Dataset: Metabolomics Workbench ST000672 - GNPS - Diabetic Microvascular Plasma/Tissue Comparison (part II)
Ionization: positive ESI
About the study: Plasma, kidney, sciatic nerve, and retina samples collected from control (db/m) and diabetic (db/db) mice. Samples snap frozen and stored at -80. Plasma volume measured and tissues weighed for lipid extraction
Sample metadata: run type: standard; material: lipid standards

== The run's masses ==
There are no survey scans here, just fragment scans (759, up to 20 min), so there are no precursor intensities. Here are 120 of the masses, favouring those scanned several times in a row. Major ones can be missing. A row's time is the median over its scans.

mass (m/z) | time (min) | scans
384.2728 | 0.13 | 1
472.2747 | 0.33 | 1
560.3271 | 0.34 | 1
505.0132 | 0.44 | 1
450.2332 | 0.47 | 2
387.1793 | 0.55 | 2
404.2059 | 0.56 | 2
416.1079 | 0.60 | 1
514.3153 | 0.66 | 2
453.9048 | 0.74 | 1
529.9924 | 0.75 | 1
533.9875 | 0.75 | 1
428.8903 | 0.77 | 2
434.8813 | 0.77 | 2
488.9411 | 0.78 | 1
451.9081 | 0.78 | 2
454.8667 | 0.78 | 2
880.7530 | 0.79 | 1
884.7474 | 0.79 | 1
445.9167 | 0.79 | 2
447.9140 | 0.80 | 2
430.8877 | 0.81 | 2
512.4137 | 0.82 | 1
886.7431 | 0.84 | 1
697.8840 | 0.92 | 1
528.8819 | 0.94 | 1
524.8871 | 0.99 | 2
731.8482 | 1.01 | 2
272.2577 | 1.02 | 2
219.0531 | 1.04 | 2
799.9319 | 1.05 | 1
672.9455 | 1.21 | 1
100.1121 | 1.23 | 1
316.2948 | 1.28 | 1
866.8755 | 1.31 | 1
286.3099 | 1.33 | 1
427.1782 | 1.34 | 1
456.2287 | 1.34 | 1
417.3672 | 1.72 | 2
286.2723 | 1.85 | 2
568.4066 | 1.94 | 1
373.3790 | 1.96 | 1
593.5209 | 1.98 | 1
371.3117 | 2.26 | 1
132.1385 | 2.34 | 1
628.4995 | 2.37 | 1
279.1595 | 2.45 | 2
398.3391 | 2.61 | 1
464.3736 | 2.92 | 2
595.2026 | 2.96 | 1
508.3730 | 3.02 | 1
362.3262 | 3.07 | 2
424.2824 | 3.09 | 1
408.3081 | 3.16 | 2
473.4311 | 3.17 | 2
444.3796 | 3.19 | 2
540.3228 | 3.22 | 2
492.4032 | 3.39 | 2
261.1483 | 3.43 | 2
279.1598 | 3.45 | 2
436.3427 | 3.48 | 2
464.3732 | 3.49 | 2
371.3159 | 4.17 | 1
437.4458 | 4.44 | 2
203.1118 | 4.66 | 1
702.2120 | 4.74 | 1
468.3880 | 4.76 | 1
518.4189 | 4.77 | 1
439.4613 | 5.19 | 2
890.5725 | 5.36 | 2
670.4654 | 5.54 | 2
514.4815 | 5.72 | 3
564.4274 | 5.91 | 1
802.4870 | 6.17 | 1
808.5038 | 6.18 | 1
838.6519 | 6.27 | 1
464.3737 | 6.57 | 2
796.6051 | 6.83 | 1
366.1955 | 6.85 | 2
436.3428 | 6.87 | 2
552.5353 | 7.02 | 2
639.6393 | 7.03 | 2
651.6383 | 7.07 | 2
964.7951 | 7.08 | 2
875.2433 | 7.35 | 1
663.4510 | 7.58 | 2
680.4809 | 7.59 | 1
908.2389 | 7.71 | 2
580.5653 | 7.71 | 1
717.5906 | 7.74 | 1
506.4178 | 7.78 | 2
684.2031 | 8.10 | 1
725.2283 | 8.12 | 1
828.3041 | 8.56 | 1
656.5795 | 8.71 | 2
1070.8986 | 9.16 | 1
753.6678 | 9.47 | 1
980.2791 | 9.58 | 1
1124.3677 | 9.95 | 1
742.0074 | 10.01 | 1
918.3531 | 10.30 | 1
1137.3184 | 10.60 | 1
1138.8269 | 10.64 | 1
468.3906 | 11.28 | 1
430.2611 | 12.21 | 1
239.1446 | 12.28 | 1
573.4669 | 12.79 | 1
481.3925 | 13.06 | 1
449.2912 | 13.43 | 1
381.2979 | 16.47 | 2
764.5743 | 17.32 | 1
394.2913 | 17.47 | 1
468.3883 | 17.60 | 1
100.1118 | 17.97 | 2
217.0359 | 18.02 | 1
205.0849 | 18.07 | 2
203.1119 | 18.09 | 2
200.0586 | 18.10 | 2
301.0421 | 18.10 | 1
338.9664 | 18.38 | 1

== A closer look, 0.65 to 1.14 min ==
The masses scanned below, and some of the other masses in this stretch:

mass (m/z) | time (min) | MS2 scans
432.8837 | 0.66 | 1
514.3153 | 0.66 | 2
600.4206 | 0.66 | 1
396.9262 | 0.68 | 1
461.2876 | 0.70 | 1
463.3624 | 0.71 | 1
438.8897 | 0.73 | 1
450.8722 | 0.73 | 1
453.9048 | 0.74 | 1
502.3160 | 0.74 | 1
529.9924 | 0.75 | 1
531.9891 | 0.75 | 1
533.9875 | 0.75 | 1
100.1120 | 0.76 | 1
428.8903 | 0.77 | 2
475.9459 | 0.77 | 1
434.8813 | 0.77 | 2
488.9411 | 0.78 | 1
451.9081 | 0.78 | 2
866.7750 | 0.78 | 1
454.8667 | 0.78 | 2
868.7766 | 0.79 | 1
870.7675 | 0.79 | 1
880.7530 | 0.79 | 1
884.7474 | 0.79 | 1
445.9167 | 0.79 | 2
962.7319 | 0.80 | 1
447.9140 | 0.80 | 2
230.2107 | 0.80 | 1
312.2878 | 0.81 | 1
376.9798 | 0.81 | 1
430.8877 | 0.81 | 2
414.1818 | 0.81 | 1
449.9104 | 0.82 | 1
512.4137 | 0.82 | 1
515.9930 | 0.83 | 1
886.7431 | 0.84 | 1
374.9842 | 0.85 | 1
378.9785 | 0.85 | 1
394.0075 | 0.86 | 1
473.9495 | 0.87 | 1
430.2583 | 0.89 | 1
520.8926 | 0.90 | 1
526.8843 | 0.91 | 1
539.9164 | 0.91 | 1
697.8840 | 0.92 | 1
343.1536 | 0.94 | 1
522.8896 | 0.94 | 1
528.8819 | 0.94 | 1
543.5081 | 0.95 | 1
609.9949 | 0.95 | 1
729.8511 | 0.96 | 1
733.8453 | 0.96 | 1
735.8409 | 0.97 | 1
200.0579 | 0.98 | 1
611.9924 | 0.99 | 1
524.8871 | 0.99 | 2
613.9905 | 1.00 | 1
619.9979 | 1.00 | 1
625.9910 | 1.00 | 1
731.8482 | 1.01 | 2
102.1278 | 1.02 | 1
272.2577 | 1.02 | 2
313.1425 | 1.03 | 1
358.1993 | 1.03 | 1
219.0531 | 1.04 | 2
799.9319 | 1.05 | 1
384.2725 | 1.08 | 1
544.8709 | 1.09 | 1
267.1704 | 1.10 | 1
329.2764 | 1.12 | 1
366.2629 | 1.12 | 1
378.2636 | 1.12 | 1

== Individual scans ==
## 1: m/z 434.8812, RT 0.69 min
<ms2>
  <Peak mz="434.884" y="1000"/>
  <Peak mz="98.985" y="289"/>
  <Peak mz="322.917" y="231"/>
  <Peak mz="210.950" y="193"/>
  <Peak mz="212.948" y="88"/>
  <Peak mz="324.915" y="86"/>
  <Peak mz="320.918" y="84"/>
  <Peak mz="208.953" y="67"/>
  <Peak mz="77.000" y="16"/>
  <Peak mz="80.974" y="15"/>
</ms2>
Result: Reads as inorganic or metal-containing ion. Confidence 0.80.

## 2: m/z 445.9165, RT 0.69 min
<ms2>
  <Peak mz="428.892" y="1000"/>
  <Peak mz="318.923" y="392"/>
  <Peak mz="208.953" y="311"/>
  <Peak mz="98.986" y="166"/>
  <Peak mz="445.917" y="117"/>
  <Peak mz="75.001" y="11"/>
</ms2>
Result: Likely Tris(1,3-dichloro-2-propyl) phosphate, O=P(OC(CCl)CCl)(OC(CCl)CCl)OC(CCl)CCl (C9H15Cl6O4P, [M+NH4]+). Confidence 0.74. Class: Organic phosphoric acids and derivatives.
Assigned peaks: m/z 208.953 C3H8Cl2O4P+; m/z 428.892 C9H16Cl6O4P+ (NH3 lost); m/z 445.917 C9H19Cl6NO4P+ (precursor)
Ranked candidates for C9H15Cl6O4P [M+NH4]+: Tris(1,3-dichloro-2-propyl) phosphate, O=P(OC(CCl)CCl)(OC(CCl)CCl)OC(CCl)CCl, p=74%; tris(2,3-dichloropropyl) phosphate, O=P(OCC(Cl)CCl)(OCC(Cl)CCl)OCC(Cl)CCl, p=7%; other, p=19%

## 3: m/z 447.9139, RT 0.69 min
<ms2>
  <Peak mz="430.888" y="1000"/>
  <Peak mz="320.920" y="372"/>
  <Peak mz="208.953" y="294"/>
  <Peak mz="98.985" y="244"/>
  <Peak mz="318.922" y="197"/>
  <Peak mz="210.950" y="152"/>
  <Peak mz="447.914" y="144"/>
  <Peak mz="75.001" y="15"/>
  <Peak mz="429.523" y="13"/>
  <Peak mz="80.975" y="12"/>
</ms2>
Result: Reads as inorganic or metal-containing ion. Confidence 0.80.

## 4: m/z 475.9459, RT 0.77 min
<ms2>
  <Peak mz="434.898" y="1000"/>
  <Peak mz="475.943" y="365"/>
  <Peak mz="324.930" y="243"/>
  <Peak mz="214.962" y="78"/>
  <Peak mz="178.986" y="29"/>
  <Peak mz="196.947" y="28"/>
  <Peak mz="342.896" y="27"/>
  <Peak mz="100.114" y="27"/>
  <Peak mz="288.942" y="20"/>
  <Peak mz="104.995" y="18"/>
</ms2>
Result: Reads as inorganic or metal-containing ion. Confidence 0.80.

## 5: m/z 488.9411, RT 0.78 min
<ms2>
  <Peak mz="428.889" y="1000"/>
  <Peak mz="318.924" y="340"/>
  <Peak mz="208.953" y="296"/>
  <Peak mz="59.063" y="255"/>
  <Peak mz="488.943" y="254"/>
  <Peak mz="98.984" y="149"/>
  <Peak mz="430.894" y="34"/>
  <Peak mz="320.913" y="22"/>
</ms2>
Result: Reads as inorganic or metal-containing ion. Confidence 0.80.

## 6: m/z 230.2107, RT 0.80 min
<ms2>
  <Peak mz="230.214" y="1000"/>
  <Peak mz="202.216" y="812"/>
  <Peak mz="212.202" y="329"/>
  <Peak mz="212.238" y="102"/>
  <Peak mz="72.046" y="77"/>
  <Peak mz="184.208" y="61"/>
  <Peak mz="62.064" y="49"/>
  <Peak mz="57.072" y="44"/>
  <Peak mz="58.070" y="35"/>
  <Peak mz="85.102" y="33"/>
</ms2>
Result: C13H28NO2+; most likely C13H27NO2 as [M+H]+. No structure assigned. Confidence 0.95.
Assigned peaks: m/z 72.046 C3H6NO+ (C10H22O lost); m/z 85.102 C6H13+ (C7H15NO2 lost); m/z 184.208 C12H26N+ (CH2O2 lost); m/z 202.216 C12H28NO+ (CO lost); m/z 212.202 C13H26NO+ (H2O lost); m/z 230.214 C13H28NO2+ (precursor)

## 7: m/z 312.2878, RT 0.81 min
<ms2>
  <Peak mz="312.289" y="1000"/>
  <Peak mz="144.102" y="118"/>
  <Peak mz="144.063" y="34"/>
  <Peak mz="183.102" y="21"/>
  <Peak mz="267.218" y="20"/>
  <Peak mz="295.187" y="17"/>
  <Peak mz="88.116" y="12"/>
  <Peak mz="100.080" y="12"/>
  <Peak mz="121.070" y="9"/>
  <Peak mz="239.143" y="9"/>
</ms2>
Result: Ion formula probably C19H38NO2+. Confidence 0.87.
Assigned peaks: m/z 144.102 C7H14NO2+ (C12H24 lost); m/z 312.289 C19H38NO2+ (precursor)

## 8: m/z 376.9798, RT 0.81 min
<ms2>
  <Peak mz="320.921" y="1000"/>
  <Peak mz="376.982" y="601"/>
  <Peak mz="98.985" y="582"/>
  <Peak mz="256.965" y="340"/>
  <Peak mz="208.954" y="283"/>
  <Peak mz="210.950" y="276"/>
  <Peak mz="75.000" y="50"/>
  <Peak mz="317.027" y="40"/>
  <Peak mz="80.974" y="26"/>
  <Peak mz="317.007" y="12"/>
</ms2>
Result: Reads as inorganic or metal-containing ion. Confidence 0.80.

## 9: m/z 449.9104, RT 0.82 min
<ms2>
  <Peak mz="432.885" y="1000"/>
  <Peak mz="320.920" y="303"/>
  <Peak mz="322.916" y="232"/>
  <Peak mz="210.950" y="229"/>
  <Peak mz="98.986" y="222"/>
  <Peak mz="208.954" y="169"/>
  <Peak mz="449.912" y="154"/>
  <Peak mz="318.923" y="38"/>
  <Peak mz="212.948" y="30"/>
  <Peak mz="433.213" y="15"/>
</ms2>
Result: Reads as inorganic or metal-containing ion. Confidence 0.80.

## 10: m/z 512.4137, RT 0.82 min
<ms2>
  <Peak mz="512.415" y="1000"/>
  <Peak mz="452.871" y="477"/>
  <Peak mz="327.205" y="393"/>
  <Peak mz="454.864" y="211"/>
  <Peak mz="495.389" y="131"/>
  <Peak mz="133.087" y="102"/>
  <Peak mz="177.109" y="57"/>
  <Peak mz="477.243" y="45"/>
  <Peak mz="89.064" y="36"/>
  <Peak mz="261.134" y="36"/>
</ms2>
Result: The ion is C26H58NO8+. This scan alone may not settle the call.

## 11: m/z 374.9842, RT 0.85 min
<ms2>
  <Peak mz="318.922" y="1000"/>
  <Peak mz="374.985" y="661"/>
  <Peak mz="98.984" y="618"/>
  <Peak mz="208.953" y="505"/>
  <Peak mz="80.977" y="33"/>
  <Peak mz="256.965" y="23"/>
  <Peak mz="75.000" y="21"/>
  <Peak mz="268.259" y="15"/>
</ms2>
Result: Reads as inorganic or metal-containing ion. Confidence 0.80.

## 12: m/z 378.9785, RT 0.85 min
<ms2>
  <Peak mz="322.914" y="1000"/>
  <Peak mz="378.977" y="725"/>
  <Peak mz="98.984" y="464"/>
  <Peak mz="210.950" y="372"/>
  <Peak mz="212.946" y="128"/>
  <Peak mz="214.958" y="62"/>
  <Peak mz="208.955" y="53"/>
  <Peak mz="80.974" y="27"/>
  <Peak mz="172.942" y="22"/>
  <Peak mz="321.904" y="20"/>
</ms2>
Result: Reads as inorganic or metal-containing ion. Confidence 0.80.

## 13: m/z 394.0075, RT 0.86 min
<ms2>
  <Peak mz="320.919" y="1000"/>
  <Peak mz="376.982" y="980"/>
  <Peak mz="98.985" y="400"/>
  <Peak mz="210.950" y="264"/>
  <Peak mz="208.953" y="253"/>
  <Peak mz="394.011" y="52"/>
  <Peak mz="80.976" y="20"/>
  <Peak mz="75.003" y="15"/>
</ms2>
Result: Reads as inorganic or metal-containing ion. Confidence 0.80.

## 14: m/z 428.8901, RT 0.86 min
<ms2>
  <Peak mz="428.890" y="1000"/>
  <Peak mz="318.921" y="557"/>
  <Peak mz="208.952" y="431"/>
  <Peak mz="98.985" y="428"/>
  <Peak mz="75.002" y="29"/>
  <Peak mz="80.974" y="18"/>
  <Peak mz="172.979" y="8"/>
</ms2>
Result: Elutes with scan 2, and together they fit one molecule, C9H15Cl6O4P, as [M+NH4]+ there and [M+H]+ here. The ion is then C9H16Cl6O4P+.
Assigned peaks: m/z 208.952 C3H8Cl2O4P+; m/z 428.890 C9H16Cl6O4P+ (precursor)

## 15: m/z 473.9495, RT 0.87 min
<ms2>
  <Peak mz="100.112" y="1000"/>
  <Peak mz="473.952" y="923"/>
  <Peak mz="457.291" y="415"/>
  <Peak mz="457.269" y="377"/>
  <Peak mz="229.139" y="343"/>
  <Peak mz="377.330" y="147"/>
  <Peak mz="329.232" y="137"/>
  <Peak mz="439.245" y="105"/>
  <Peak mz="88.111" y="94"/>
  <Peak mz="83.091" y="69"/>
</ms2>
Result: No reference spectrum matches. No confident formula. By mass alone: 100.112 C6H14N+, 88.111 C5H14N+.

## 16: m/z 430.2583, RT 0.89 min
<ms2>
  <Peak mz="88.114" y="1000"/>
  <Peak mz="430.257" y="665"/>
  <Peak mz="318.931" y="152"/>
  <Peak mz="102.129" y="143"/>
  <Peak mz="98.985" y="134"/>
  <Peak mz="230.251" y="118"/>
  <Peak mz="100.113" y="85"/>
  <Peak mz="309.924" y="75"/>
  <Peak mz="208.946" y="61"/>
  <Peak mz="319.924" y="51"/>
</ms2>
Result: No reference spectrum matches. No confident formula. By mass alone: 102.129 C6H16N+, 100.113 C6H14N+.

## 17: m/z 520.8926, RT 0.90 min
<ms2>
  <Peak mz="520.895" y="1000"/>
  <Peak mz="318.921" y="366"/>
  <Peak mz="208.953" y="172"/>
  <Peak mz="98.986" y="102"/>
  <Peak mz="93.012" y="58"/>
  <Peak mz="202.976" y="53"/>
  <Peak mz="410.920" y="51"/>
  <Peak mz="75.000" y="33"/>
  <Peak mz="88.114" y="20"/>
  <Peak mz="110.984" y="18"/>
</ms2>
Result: Reads as inorganic or metal-containing ion. Confidence 0.80.

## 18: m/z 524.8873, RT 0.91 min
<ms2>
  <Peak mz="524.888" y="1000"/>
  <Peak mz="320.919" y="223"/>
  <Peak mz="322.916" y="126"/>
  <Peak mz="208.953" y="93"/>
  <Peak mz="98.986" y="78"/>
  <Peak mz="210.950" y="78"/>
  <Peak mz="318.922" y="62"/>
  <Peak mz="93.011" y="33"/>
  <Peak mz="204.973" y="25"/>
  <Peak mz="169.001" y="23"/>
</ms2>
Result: Reads as inorganic or metal-containing ion. Confidence 0.80.

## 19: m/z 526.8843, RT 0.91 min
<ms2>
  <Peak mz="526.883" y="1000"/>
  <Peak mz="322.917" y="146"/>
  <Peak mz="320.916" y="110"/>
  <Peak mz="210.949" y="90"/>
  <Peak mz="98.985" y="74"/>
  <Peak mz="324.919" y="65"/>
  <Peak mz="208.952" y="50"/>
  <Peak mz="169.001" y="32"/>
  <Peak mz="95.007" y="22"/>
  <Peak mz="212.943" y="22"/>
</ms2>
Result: Reads as inorganic or metal-containing ion. Confidence 0.80.

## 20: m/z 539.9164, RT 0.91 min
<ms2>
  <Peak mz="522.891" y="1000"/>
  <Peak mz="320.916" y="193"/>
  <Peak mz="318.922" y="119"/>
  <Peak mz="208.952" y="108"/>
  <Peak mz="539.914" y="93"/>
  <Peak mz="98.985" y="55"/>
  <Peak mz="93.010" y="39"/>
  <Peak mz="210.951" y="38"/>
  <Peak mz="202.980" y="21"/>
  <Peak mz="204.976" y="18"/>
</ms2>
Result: Reads as inorganic or metal-containing ion. Confidence 0.80.

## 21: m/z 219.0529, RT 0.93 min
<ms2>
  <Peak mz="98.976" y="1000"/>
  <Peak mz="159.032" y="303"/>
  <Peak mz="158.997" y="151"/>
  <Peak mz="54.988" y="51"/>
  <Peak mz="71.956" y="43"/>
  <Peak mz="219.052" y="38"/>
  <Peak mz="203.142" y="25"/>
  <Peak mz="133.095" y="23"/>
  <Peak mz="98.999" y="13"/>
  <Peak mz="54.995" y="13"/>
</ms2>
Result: Reads as metal adduct ion. Confidence 0.60.

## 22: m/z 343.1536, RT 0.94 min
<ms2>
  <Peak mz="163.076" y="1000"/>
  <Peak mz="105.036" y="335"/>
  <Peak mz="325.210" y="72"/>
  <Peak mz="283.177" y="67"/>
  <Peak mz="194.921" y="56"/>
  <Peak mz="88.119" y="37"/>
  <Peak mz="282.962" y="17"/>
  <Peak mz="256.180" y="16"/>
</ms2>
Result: Likely Di(propylene glycol) dibenzoate, CC(COCC(C)OC(=O)c1ccccc1)OC(=O)c1ccccc1 (C20H22O5, [M+H]+). Confidence 0.72.
Assigned peaks: m/z 163.076 C10H11O2+ from *CC(C)OC(=O)c1ccccc1
Ranked candidates for C20H22O5 [M+H]+: Di(propylene glycol) dibenzoate, CC(COCC(C)OC(=O)c1ccccc1)OC(=O)c1ccccc1, p=72%; other, p=28%

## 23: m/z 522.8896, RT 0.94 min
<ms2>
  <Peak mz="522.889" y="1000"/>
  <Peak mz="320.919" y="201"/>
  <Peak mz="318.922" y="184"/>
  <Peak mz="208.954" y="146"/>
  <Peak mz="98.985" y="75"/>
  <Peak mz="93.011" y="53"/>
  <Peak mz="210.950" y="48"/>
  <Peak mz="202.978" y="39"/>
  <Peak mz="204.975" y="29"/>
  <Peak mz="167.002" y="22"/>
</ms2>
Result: Reads as inorganic or metal-containing ion. Confidence 0.80.

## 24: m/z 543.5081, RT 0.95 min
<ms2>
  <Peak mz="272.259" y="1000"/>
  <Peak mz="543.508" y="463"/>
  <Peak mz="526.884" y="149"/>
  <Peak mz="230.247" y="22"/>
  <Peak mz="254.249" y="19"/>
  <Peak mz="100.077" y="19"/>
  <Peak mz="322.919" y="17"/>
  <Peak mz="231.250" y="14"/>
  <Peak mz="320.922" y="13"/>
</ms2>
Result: The ion is C32H67N2O4+. Confidence 0.92.
Assigned peaks: m/z 272.259 C16H34NO2+; m/z 543.508 C32H67N2O4+ (precursor)

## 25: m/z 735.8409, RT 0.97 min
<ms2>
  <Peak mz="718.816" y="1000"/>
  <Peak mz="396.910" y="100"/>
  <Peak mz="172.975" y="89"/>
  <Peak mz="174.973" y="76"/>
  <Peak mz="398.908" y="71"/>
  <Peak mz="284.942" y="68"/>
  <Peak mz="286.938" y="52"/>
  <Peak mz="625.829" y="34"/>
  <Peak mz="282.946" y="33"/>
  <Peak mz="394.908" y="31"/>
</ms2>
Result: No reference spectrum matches. Tentative formulas, best first: C17H8BrClN3O23+ 0.08. Mass differences fit NH3 to 718.816.

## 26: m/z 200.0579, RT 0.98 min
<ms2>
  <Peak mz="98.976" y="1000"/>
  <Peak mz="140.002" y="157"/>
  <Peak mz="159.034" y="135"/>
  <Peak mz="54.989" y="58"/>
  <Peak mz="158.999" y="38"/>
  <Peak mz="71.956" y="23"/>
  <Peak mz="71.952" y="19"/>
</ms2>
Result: Probably not a sample metabolite as such: calcium adduct ion, CaC7H14NO3+. Confidence 0.58.

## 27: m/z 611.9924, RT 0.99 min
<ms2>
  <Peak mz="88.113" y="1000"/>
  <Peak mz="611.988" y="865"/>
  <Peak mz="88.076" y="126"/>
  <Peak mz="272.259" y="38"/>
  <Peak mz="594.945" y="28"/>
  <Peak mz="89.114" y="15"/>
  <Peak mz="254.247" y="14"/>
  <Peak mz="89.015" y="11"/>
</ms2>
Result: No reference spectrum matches. No confident formula. By mass alone: 88.113 C5H14N+, 88.076 C4H10NO+.

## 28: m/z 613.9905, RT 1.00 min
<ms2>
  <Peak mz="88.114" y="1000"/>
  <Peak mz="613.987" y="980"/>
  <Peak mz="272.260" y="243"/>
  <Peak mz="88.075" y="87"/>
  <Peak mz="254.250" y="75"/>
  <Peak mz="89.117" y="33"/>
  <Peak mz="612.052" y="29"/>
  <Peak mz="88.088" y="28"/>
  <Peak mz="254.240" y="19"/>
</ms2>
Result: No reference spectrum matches. No confident formula. By mass alone: 88.114 C5H14N+, 88.075 C4H10NO+.

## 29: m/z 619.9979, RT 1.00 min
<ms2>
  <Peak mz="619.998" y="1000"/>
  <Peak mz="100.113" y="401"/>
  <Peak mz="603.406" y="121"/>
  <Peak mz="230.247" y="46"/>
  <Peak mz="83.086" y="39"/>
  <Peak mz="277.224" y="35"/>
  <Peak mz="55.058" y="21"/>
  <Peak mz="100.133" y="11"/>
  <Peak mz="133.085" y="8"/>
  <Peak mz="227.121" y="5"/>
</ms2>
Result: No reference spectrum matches. No confident formula. By mass alone: 100.113 C6H14N+, 83.086 C6H11+.

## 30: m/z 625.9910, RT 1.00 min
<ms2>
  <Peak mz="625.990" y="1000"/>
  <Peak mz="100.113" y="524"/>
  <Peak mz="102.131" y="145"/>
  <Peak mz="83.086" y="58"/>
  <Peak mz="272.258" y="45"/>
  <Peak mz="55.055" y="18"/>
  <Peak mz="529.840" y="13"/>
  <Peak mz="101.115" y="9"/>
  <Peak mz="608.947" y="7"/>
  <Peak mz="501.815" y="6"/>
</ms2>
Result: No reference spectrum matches. No confident formula. By mass alone: 100.113 C6H14N+, 83.086 C6H11+.

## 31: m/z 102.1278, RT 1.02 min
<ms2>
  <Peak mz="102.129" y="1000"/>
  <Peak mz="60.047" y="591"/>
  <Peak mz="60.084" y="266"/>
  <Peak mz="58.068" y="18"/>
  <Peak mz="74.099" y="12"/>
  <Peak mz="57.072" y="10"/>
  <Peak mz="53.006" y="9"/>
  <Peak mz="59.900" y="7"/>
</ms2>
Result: Ion formula probably C6H16N+.

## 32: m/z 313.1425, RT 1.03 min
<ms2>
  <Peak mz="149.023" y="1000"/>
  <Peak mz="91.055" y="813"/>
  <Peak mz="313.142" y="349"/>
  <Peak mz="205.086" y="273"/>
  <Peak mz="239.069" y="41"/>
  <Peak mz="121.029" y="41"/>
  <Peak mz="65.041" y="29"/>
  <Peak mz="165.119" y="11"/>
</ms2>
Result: Likely Benzyl butyl phthalate, CCCCOC(=O)c1ccccc1C(=O)OCc1ccccc1 or a close isomer (C19H20O4, [M+H]+). Confidence 0.81. Class: Benzene and substituted derivatives.
Assigned peaks: m/z 91.055 C7H7+; m/z 121.029 C7H5O2+ (C12H16O2 lost); m/z 149.023 C8H5O3+ (C11H16O lost); m/z 205.086 C12H13O3+ (C7H8O lost); m/z 239.069 C15H11O3+ (C4H10O lost); m/z 313.142 C19H21O4+ (precursor)
Ranked candidates for C19H20O4 [M+H]+: Benzyl butyl phthalate, CCCCOC(=O)c1ccccc1C(=O)OCc1ccccc1, p=45%; other, p=55%

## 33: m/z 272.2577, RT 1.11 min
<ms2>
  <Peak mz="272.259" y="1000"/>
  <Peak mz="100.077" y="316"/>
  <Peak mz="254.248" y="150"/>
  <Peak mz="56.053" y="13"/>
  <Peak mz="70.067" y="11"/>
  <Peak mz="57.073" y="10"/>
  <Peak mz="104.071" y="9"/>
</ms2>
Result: The ion is C16H34NO2+. Confidence 1.00.
Assigned peaks: m/z 100.077 C5H10NO+ (C11H24O lost); m/z 254.248 C16H32NO+ (H2O lost); m/z 272.259 C16H34NO2+ (precursor)

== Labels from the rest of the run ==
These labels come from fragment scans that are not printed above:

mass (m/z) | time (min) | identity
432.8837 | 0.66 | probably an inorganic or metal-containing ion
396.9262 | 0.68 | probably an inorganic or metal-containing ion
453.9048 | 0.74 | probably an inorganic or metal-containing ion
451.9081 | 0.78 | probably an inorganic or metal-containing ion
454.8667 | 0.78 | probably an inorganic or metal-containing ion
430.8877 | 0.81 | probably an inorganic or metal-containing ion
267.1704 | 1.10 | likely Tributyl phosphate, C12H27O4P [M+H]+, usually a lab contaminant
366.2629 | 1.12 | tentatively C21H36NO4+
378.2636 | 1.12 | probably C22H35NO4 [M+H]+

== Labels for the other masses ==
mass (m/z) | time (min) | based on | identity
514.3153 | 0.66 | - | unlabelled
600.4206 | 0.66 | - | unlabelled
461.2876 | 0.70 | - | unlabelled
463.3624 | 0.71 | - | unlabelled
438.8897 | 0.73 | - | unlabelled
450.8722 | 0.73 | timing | probably [M+Na]+ of the molecule that gives 445.9167 (likely Tris(1,3-dichloro-2-propyl) phosphate), usually a lab contaminant
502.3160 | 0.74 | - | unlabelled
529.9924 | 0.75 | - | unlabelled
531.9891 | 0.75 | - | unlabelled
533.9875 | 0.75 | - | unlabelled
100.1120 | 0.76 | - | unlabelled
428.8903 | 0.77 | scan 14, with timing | probably [M+H]+ of the molecule that gives 445.9167 (likely Tris(1,3-dichloro-2-propyl) phosphate), usually a lab contaminant
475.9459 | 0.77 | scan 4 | probably an inorganic or metal-containing ion
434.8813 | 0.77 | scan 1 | probably an inorganic or metal-containing ion
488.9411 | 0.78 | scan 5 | probably an inorganic or metal-containing ion
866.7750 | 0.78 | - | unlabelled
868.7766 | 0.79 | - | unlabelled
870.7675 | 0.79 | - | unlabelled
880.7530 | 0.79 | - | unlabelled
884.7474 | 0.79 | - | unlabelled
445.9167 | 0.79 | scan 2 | likely Tris(1,3-dichloro-2-propyl) phosphate, C9H15Cl6O4P [M+NH4]+, usually a lab contaminant
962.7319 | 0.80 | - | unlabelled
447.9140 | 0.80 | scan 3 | probably an inorganic or metal-containing ion
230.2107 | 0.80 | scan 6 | probably C13H27NO2 [M+H]+
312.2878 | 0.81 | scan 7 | tentatively C19H38NO2+
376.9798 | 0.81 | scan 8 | probably an inorganic or metal-containing ion
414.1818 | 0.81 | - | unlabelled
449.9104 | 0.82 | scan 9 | probably an inorganic or metal-containing ion
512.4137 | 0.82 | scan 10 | probably C26H58NO8+
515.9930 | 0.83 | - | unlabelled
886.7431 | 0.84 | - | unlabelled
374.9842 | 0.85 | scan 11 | probably an inorganic or metal-containing ion
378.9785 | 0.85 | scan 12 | probably an inorganic or metal-containing ion
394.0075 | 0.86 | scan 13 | probably an inorganic or metal-containing ion
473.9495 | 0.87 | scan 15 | unlabelled
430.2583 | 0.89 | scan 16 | unlabelled
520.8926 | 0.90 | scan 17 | probably an inorganic or metal-containing ion
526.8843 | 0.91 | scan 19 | probably an inorganic or metal-containing ion
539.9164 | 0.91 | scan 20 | probably an inorganic or metal-containing ion
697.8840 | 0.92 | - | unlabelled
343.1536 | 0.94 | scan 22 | likely Di(propylene glycol) dibenzoate, C20H22O5 [M+H]+, usually a lab contaminant
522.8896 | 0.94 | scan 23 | probably an inorganic or metal-containing ion
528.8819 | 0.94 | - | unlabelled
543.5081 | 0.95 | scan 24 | C32H67N2O4+
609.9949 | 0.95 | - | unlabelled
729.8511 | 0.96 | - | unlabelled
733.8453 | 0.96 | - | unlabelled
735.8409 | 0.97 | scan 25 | unlabelled
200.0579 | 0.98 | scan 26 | probably a calcium adduct ion
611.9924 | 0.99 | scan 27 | unlabelled
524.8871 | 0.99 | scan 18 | probably an inorganic or metal-containing ion
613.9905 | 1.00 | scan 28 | unlabelled
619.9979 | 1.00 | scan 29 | unlabelled
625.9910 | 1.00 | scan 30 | unlabelled
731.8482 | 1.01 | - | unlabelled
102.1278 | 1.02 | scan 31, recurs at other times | tentatively C6H16N+ (perhaps background, or a peak's tail)
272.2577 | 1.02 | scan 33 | C16H34NO2+
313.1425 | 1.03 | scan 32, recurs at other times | likely Benzyl butyl phthalate or an isomer, C19H20O4 [M+H]+, usually a lab contaminant (perhaps background, or a peak's tail)
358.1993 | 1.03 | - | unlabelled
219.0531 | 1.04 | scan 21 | probably a metal adduct ion
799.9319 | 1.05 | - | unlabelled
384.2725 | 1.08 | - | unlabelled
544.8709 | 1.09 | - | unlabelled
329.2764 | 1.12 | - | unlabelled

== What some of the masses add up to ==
- At 0.79 min, 3 masses probably come from one molecule, likely Tris(1,3-dichloro-2-propyl) phosphate (C9H15Cl6O4P), usually a lab contaminant: 445.9167 [M+NH4]+, 428.8903 [M+H]+ and 450.8722 [M+Na]+.